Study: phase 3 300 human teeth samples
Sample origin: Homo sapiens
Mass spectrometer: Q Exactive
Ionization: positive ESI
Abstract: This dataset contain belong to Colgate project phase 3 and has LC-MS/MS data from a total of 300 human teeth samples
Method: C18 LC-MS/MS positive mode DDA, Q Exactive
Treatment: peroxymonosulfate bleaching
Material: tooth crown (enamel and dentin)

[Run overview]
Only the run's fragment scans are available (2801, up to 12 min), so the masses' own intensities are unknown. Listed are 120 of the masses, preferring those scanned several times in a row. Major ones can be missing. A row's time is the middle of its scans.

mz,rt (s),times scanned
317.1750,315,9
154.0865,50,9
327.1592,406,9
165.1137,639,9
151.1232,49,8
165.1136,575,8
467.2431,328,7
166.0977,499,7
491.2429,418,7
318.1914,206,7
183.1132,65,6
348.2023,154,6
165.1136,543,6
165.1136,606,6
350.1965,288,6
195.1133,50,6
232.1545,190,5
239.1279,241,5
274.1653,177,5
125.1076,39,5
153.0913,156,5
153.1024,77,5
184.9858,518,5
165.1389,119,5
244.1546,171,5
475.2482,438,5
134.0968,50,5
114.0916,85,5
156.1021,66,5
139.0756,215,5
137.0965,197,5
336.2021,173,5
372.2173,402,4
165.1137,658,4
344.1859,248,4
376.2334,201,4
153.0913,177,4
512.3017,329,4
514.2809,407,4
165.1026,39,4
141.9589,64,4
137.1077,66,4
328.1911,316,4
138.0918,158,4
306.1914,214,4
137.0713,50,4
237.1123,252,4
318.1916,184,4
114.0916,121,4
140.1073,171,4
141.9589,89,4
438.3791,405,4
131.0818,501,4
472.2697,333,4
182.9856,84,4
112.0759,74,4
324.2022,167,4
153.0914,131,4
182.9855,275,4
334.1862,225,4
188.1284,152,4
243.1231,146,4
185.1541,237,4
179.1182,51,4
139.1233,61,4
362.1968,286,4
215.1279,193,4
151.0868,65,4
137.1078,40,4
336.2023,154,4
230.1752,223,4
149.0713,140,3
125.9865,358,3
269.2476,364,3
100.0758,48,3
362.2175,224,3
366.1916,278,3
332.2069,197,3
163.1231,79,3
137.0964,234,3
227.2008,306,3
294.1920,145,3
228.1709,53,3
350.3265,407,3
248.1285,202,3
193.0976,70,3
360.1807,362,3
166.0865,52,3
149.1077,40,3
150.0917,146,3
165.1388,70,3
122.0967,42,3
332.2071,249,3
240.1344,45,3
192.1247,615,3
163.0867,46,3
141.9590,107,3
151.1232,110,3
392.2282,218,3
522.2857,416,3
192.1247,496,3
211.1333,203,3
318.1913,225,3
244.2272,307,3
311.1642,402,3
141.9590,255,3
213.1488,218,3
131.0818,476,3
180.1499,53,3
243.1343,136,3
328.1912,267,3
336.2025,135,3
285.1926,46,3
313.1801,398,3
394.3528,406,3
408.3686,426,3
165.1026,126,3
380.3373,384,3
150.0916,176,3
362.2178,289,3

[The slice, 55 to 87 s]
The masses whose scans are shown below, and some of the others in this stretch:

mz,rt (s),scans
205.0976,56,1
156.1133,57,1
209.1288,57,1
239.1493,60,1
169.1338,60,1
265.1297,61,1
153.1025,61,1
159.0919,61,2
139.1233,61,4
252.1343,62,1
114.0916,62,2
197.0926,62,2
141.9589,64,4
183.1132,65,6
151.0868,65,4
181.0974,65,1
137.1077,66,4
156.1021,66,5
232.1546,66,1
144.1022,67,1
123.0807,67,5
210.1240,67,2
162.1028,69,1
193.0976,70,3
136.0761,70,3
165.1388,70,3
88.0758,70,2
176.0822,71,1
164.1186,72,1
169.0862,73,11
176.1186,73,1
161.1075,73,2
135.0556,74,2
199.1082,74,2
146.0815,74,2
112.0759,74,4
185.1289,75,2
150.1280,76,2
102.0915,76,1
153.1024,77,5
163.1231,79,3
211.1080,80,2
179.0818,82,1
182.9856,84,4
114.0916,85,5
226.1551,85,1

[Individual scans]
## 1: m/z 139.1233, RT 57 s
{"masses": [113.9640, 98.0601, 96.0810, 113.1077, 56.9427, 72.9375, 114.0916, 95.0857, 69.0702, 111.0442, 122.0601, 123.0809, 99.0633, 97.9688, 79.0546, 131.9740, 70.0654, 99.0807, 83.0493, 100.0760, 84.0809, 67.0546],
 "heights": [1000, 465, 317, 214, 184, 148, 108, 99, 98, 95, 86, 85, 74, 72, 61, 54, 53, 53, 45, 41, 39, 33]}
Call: Best ion formula, uncertain: C8H15N2+. A better scan would help confirm this. Much of the strong signal is not assigned to this ion.

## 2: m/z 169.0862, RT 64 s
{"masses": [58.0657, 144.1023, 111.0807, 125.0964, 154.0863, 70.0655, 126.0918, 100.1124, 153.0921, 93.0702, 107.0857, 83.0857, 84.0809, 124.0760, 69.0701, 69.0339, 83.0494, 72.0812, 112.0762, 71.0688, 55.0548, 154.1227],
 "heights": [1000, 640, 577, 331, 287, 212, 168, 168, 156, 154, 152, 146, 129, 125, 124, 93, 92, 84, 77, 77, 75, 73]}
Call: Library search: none. No confident formula. Losses from the precursor: CO2 to 125.0964, C3H2O3 to 83.0857. By mass alone: 125.0964 C8H13O+, 124.0760 C7H10NO+, 112.0762 C6H10NO+, 111.0807 C7H11O+, 107.0857 C8H11+, 93.0702 C7H9+, 83.0857 C6H11+, 83.0494 C5H7O+, 69.0701 C5H9+, 69.0339 C4H5O+, 58.0657 C3H8N+, 55.0548 C4H7+.

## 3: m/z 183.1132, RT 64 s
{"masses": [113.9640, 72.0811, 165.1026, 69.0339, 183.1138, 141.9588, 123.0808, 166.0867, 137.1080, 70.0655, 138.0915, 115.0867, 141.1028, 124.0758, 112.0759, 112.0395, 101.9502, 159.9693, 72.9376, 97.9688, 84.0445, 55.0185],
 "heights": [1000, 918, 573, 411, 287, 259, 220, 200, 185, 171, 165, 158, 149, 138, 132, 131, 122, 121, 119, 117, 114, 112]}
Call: Ion formula C9H15N2O2+; adduct and structure open.
Peak formulas, by exact mass: 55.0185 C3H3O+ loss of C6H12N2O; 69.0339 C4H5O+ loss of C5H10N2O; 70.0655 C4H8N+ loss of C5H7NO2; 72.0811 C4H10N+ loss of C5H5NO2; 84.0445 C4H6NO+ loss of C5H9NO; 112.0395 C5H6NO2+ loss of C4H9N; 112.0759 C6H10NO+ loss of C3H5NO; 115.0867 C5H11N2O+ loss of C4H4O; 124.0758 C7H10NO+ loss of C2H5NO; 137.1080 C8H13N2+ loss of CH2O2; 138.0915 C8H12NO+ loss of CH3NO; 141.1028 C7H13N2O+ loss of C2H2O; 165.1026 C9H13N2O+ loss of H2O; 166.0867 C9H12NO2+ loss of NH3; 183.1138 C9H15N2O2+ precursor

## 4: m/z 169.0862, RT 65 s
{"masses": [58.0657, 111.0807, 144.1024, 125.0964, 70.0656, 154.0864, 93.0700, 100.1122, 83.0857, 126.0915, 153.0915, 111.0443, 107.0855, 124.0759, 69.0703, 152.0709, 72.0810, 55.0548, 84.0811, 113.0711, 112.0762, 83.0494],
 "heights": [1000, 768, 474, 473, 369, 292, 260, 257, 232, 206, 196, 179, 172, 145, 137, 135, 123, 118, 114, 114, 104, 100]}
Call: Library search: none. No confident formula. Losses from the precursor: CO2 to 125.0964, C3H2O3 to 83.0857. By mass alone: 153.0915 C9H13O2+, 125.0964 C8H13O+, 124.0759 C7H10NO+, 113.0711 C5H9N2O+, 112.0762 C6H10NO+, 111.0807 C7H11O+, 111.0443 C6H7O2+, 107.0855 C8H11+, 93.0700 C7H9+, 83.0857 C6H11+, 83.0494 C5H7O+, 69.0703 C5H9+, 58.0657 C3H8N+, 55.0548 C4H7+.

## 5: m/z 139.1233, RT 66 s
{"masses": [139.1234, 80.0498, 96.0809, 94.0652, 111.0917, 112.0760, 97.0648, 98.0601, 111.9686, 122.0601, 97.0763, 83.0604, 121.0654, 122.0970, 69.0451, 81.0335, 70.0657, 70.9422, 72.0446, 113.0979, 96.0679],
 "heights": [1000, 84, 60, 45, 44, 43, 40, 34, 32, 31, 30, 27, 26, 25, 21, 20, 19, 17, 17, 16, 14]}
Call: Best ion formula, uncertain: C8H15N2+.
Peak formulas, by exact mass: 69.0451 C3H5N2+ loss of C5H10; 70.0657 C4H8N+ loss of C4H7N; 80.0498 C5H6N+ loss of C3H9N; 83.0604 C4H7N2+ loss of C4H8; 94.0652 C6H8N+ loss of C2H7N; 96.0809 C6H10N+ loss of C2H5N; 97.0763 C5H9N2+ loss of C3H6; 111.0917 C6H11N2+ loss of C2H4; 122.0970 C8H12N+ loss of NH3; 139.1234 C8H15N2+ precursor

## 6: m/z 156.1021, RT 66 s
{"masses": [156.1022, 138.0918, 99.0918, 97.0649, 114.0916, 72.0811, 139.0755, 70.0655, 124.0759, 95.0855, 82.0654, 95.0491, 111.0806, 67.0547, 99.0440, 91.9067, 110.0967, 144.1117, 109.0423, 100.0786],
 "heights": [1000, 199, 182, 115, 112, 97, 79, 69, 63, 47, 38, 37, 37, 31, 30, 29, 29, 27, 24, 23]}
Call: Likely formula C8H13NO2 ([M+H]+, ion C8H14NO2+).
Peak formulas, by exact mass: 67.0547 C5H7+ loss of C3H7NO2; 70.0655 C4H8N+ loss of C4H6O2; 72.0811 C4H10N+ loss of C4H4O2; 82.0654 C5H8N+ loss of C3H6O2; 95.0491 C6H7O+ loss of C2H7NO; 95.0855 C7H11+ loss of CH3NO2; 97.0649 C6H9O+ loss of C2H5NO; 99.0440 C5H7O2+ loss of C3H7N; 110.0967 C7H12N+ loss of CH2O2; 111.0806 C7H11O+ loss of CH3NO; 114.0916 C6H12NO+ loss of C2H2O; 124.0759 C7H10NO+ loss of CH4O; 138.0918 C8H12NO+ loss of H2O; 139.0755 C8H11O2+ loss of NH3; 156.1022 C8H14NO2+ precursor

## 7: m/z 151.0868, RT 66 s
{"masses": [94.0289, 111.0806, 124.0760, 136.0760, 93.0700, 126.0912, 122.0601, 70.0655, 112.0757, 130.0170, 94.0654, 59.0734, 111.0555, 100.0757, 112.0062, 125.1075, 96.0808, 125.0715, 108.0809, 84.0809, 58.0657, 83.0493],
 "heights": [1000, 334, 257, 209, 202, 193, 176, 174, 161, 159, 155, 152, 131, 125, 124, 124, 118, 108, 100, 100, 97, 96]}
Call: Likely formula C8H10N2O ([M+H]+, ion C8H11N2O+).
Peak formulas, by exact mass: 58.0657 C3H8N+ loss of C5H3NO; 70.0655 C4H8N+ loss of C4H3NO; 83.0493 C5H7O+ loss of C3H4N2; 84.0809 C5H10N+ loss of C3HNO; 93.0700 C7H9+ loss of CH2N2O; 94.0289 C5H4NO+ loss of C3H7N; 94.0654 C6H8N+ loss of C2H3NO; 96.0808 C6H10N+ loss of C2HNO; 108.0809 C7H10N+ loss of HNCO; 111.0555 C5H7N2O+ loss of C3H4; 111.0806 C7H11O+ loss of CN2; 112.0757 C6H10NO+ loss of C2HN; 122.0601 C7H8NO+ loss of CH3N; 124.0760 C7H10NO+ loss of HCN; 125.0715 C6H9N2O+ loss of C2H2

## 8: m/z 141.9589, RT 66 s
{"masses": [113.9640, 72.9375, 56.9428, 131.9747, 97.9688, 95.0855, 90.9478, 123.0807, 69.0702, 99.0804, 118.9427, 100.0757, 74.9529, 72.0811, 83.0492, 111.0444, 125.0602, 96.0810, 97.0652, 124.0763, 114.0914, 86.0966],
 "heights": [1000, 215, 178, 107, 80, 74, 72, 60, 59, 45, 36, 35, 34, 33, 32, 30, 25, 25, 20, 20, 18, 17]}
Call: Probably not a sample metabolite as such: iron adduct ion, FeC3H4NO2+.

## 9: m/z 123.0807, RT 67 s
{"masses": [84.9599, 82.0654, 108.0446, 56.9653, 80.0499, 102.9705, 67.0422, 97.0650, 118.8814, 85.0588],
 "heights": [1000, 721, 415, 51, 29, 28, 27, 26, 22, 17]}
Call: Best ion formula, uncertain: C8H11O+. A better scan would help confirm this. Much of the strong signal is not assigned to this ion.

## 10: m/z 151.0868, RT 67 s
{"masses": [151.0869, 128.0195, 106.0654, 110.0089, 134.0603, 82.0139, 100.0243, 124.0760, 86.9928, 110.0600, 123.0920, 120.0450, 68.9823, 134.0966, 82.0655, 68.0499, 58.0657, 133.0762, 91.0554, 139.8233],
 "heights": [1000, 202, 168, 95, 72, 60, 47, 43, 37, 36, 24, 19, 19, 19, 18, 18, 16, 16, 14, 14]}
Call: Likely formula C8H10N2O ([M+H]+, ion C8H11N2O+).

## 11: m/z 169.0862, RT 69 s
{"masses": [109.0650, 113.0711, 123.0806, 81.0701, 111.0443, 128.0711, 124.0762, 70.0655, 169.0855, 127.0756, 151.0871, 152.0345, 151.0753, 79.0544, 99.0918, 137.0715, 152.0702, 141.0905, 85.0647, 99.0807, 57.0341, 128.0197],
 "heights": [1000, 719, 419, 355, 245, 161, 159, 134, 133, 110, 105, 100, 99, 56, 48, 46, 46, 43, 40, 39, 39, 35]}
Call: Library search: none. No confident formula. Losses from the precursor: C2H2O to 127.0756, C2H4O2 to 109.0650. By mass alone: 128.0711 C6H10NO2+, 127.0756 C7H11O2+, 124.0762 C7H10NO+, 113.0711 C5H9N2O+, 111.0443 C6H7O2+, 109.0650 C7H9O+, 81.0701 C6H9+, 79.0544 C6H7+.

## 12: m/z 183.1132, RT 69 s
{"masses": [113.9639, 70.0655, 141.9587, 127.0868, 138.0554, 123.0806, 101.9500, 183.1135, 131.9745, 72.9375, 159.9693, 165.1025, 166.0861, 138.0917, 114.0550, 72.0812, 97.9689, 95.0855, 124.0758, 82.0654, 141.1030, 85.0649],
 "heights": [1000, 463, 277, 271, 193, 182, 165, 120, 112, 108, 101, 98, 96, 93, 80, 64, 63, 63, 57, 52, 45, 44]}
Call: Ion formula C9H15N2O2+; adduct and structure open. A better scan would help confirm this. Much of the strong signal is not assigned to this ion.

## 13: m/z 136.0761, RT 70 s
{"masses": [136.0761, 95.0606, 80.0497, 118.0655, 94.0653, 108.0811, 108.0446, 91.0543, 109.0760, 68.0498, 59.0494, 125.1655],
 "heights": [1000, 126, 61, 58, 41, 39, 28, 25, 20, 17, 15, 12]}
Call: Ion formula C8H10NO+; adduct and structure open.
Peak formulas, by exact mass: 59.0494 C3H7O+ loss of C5H3N; 68.0498 C4H6N+ loss of C4H4O; 80.0497 C5H6N+ loss of C3H4O; 91.0543 C7H7+ loss of CH3NO; 94.0653 C6H8N+ loss of C2H2O; 108.0446 C6H6NO+ loss of C2H4; 108.0811 C7H10N+ loss of CO; 118.0655 C8H8N+ loss of H2O; 136.0761 C8H10NO+ precursor

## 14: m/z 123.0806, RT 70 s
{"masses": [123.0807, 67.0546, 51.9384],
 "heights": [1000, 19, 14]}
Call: Likely formula C8H10O ([M+H]+, ion C8H11O+). A better scan would help confirm this.
Peak formulas, by exact mass: 67.0546 C5H7+ loss of C3H4O

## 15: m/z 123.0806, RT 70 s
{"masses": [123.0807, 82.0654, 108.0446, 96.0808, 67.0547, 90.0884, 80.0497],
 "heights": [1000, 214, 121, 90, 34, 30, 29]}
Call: Best ion formula, uncertain: C8H11O+. A better scan would help confirm this.

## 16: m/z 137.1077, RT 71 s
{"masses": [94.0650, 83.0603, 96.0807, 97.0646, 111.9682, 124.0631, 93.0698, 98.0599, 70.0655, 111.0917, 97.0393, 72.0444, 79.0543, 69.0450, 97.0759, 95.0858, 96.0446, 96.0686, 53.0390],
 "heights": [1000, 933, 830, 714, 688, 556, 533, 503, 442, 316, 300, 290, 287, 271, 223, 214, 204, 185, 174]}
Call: Best ion formula, uncertain: C8H13N2+.
Peak formulas, by exact mass: 53.0390 C4H5+ loss of C4H8N2; 69.0450 C3H5N2+ loss of C5H8; 70.0655 C4H8N+ loss of C4H5N; 79.0543 C6H7+ loss of C2H6N2; 83.0603 C4H7N2+ loss of C4H6; 93.0698 C7H9+ loss of CH4N2; 94.0650 C6H8N+ loss of C2H5N; 95.0858 C7H11+ loss of CH2N2; 96.0807 C6H10N+ loss of C2H3N; 97.0759 C5H9N2+ loss of C3H4; 111.0917 C6H11N2+ loss of C2H2

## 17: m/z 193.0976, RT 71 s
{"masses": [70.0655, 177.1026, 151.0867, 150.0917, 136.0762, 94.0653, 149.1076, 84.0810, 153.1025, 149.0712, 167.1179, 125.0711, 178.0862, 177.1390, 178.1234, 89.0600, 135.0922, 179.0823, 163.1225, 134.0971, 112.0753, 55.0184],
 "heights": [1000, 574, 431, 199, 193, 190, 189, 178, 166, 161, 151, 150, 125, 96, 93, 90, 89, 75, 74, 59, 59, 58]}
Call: Best ion formula, uncertain: C10H13N2O2+. A better scan would help confirm this.
Peak formulas, by exact mass: 55.0184 C3H3O+ loss of C7H10N2O; 70.0655 C4H8N+ loss of C6H5NO2; 84.0810 C5H10N+ loss of C5H3NO2; 94.0653 C6H8N+ loss of C4H5NO2; 112.0753 C6H10NO+ loss of C4H3NO; 125.0711 C6H9N2O+ loss of C4H4O; 134.0971 C9H12N+ loss of CHNO2; 135.0922 C8H11N2+ loss of C2H2O2; 136.0762 C8H10NO+ loss of C2H3NO; 149.0712 C8H9N2O+ loss of C2H4O; 149.1076 C9H13N2+ loss of CO2; 150.0917 C9H12NO+ loss of HNCO; 151.0867 C8H11N2O+ loss of C2H2O; 179.0823 C9H11N2O2+ loss of CH2

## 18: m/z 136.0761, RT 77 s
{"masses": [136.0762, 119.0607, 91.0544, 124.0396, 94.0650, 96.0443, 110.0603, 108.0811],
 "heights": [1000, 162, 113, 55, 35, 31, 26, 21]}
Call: Ion formula C8H10NO+; adduct and structure open.
Peak formulas, by exact mass: 91.0544 C7H7+ loss of CH3NO; 94.0650 C6H8N+ loss of C2H2O; 96.0443 C5H6NO+ loss of C3H4; 108.0811 C7H10N+ loss of CO; 110.0603 C6H8NO+ loss of C2H2; 136.0762 C8H10NO+ precursor

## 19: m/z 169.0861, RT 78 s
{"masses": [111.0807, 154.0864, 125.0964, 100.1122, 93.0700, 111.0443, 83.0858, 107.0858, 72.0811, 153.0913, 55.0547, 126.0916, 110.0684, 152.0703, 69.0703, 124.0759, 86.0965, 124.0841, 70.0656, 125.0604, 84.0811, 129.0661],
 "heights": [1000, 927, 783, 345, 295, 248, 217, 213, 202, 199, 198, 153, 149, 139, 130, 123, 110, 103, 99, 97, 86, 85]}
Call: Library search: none. No confident formula. Losses from the precursor: CO2 to 125.0964, C3H2O3 to 83.0858. By mass alone: 129.0661 C5H9N2O2+, 125.0964 C8H13O+, 125.0604 C7H9O2+, 124.0759 C7H10NO+, 111.0807 C7H11O+, 111.0443 C6H7O2+, 107.0858 C8H11+, 93.0700 C7H9+, 83.0858 C6H11+, 69.0703 C5H9+, 55.0547 C4H7+.

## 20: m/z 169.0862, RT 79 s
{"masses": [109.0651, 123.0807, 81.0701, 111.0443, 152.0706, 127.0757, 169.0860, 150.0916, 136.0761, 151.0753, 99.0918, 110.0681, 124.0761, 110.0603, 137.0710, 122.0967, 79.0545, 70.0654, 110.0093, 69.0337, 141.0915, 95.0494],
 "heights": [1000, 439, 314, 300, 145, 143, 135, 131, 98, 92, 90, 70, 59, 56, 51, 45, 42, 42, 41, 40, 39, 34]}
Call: Likely formula C9H12O3 ([M+H]+, ion C9H13O3+).
Peak formulas, by exact mass: 79.0545 C6H7+ loss of C3H6O3; 81.0701 C6H9+ loss of C3H4O3; 109.0651 C7H9O+ loss of C2H4O2; 111.0443 C6H7O2+ loss of C3H6O; 127.0757 C7H11O2+ loss of C2H2O; 151.0753 C9H11O2+ loss of H2O; 169.0860 C9H13O3+ precursor
Candidates for C9H12O3 [M+H]+, with the chance of each: 3-methyl-2-(3-oxobutyl)-2H-furan-5-one, CC(=O)CCC1OC(=O)C=C1C (22%); 3,5-dimethyl-5-(2-oxopropyl)furan-2-one, CC(=O)CC1(C)C=C(C)C(=O)O1 (10%); CC(=O)CCC1=C(C)COC1=O (in silico) (5%); something else (63%)

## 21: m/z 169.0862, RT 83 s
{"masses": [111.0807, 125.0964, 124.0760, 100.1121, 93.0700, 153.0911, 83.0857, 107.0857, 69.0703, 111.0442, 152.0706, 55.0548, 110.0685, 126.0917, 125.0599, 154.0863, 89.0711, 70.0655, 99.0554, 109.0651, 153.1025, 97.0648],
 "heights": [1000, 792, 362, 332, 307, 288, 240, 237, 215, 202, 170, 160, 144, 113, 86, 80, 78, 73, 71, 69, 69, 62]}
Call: Ion formula C9H13O3+; adduct and structure open. May be an in-source fragment.
Peak formulas, by exact mass: 55.0548 C4H7+ loss of C5H6O3; 69.0703 C5H9+ loss of C4H4O3; 83.0857 C6H11+ loss of C3H2O3; 93.0700 C7H9+ loss of C2H4O3; 97.0648 C6H9O+ loss of C3H4O2; 107.0857 C8H11+ loss of CH2O3; 109.0651 C7H9O+ loss of C2H4O2; 111.0442 C6H7O2+ loss of C3H6O; 111.0807 C7H11O+ loss of C2H2O2; 125.0599 C7H9O2+ loss of C2H4O; 125.0964 C8H13O+ loss of CO2

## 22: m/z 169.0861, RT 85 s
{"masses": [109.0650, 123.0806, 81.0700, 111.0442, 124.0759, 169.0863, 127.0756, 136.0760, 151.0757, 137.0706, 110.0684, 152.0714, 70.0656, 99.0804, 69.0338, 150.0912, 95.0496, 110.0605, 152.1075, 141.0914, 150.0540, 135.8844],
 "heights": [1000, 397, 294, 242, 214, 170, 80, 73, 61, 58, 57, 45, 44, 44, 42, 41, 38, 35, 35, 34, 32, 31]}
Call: Ion formula C9H13O3+; adduct and structure open.
Peak formulas, by exact mass: 69.0338 C4H5O+ loss of C5H8O2; 81.0700 C6H9+ loss of C3H4O3; 99.0804 C6H11O+ loss of C3H2O2; 109.0650 C7H9O+ loss of C2H4O2; 111.0442 C6H7O2+ loss of C3H6O; 127.0756 C7H11O2+ loss of C2H2O; 151.0757 C9H11O2+ loss of H2O; 169.0863 C9H13O3+ precursor

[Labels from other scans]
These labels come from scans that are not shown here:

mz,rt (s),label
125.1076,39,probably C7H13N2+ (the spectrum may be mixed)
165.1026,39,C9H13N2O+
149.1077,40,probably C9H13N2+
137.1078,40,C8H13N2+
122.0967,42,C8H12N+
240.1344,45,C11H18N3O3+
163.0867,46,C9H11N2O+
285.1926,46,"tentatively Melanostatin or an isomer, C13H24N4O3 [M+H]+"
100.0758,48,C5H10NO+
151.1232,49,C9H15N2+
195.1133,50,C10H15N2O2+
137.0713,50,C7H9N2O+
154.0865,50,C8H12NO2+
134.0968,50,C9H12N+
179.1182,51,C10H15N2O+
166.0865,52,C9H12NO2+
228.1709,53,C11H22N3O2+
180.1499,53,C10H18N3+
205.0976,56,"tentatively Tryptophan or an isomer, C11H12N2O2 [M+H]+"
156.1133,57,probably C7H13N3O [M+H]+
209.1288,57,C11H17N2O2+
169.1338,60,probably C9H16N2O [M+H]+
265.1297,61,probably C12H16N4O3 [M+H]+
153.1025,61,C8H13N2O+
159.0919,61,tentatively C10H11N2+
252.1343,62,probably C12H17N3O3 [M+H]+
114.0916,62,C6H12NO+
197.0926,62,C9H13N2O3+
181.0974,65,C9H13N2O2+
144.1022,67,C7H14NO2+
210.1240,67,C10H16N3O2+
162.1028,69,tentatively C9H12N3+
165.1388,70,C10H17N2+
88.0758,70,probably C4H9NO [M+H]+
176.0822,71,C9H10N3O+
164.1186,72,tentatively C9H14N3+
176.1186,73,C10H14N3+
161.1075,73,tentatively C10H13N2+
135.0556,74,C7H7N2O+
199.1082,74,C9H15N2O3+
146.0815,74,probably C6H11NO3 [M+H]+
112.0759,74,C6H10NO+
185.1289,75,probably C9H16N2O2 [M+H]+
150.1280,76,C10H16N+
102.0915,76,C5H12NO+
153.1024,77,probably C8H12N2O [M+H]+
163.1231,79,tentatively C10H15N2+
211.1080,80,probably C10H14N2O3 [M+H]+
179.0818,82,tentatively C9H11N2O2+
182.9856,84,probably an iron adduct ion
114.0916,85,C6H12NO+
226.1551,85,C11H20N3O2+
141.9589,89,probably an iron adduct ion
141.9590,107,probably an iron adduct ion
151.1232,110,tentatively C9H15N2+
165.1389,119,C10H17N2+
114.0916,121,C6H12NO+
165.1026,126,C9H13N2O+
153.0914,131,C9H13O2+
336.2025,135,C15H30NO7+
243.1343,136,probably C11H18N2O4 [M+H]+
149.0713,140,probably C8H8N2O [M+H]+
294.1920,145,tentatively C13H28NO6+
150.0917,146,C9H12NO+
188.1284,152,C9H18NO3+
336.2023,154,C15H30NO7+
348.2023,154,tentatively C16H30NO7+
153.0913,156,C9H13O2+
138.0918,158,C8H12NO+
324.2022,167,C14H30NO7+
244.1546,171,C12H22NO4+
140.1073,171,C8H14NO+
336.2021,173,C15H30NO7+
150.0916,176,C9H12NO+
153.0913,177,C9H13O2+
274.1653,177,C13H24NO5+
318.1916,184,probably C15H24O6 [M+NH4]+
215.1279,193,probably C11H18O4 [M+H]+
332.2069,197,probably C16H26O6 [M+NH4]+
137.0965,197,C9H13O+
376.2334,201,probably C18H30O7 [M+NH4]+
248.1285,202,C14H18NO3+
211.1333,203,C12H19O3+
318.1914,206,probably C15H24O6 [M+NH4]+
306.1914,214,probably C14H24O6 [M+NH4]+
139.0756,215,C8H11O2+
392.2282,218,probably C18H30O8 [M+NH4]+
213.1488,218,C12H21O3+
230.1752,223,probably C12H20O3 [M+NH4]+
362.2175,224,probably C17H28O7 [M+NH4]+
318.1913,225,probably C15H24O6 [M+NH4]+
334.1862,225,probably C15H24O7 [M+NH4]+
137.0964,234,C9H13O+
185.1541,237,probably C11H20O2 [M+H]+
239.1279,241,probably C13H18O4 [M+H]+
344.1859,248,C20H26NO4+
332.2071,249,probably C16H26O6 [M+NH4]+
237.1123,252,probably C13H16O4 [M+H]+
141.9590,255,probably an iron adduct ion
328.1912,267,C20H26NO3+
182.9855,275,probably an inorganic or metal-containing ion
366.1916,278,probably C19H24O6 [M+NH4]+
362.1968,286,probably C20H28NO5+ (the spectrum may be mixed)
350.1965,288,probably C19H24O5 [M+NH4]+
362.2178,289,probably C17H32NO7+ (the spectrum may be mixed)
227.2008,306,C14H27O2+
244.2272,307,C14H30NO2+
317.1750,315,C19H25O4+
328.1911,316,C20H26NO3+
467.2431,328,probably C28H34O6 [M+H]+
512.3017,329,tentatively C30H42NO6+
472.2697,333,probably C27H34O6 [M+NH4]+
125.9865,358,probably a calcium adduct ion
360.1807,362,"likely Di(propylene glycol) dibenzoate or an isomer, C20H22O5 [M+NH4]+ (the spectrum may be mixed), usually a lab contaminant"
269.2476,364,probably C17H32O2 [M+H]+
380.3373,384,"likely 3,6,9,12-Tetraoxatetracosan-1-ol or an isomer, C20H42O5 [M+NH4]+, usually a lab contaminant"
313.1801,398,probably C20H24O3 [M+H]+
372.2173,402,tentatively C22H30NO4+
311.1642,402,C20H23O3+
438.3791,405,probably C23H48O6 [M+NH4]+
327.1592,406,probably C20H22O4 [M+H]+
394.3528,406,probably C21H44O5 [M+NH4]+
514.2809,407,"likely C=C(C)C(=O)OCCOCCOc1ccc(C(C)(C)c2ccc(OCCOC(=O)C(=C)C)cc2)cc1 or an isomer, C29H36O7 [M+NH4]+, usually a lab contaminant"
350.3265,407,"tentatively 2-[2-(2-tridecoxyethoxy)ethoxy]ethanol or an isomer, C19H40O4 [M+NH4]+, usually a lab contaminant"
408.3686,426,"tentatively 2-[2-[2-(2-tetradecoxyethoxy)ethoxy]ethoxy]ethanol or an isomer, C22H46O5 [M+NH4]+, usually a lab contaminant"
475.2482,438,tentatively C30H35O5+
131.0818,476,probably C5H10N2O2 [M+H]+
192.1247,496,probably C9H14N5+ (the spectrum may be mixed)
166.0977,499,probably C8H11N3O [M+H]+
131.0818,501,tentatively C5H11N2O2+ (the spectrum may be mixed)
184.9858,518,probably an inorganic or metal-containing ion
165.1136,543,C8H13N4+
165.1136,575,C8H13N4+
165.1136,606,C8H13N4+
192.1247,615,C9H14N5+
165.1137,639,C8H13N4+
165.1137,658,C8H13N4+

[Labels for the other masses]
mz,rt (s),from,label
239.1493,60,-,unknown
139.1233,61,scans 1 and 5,tentatively C8H15N2+ (the spectrum may be mixed)
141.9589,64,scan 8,probably an iron adduct ion
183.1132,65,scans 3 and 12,C9H15N2O2+
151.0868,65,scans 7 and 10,probably C8H10N2O [M+H]+
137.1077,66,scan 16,tentatively C8H13N2+
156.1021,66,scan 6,probably C8H13NO2 [M+H]+
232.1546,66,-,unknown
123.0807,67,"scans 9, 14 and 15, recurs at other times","probably C8H10O [M+H]+ (perhaps background, or a peak's tail)"
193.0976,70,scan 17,tentatively C10H13N2O2+
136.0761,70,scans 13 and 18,C8H10NO+
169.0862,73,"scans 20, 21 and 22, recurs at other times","probably C9H12O3 [M+H]+ (perhaps background, or a peak's tail)"
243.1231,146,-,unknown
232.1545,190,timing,probably [M+NH4]+ of the molecule that gives 215.1279 (C11H18O4)
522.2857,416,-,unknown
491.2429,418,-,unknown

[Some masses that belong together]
- At 193 s, 2 masses probably come from one molecule, C11H18O4: 215.1279 [M+H]+ and 232.1545 [M+NH4]+.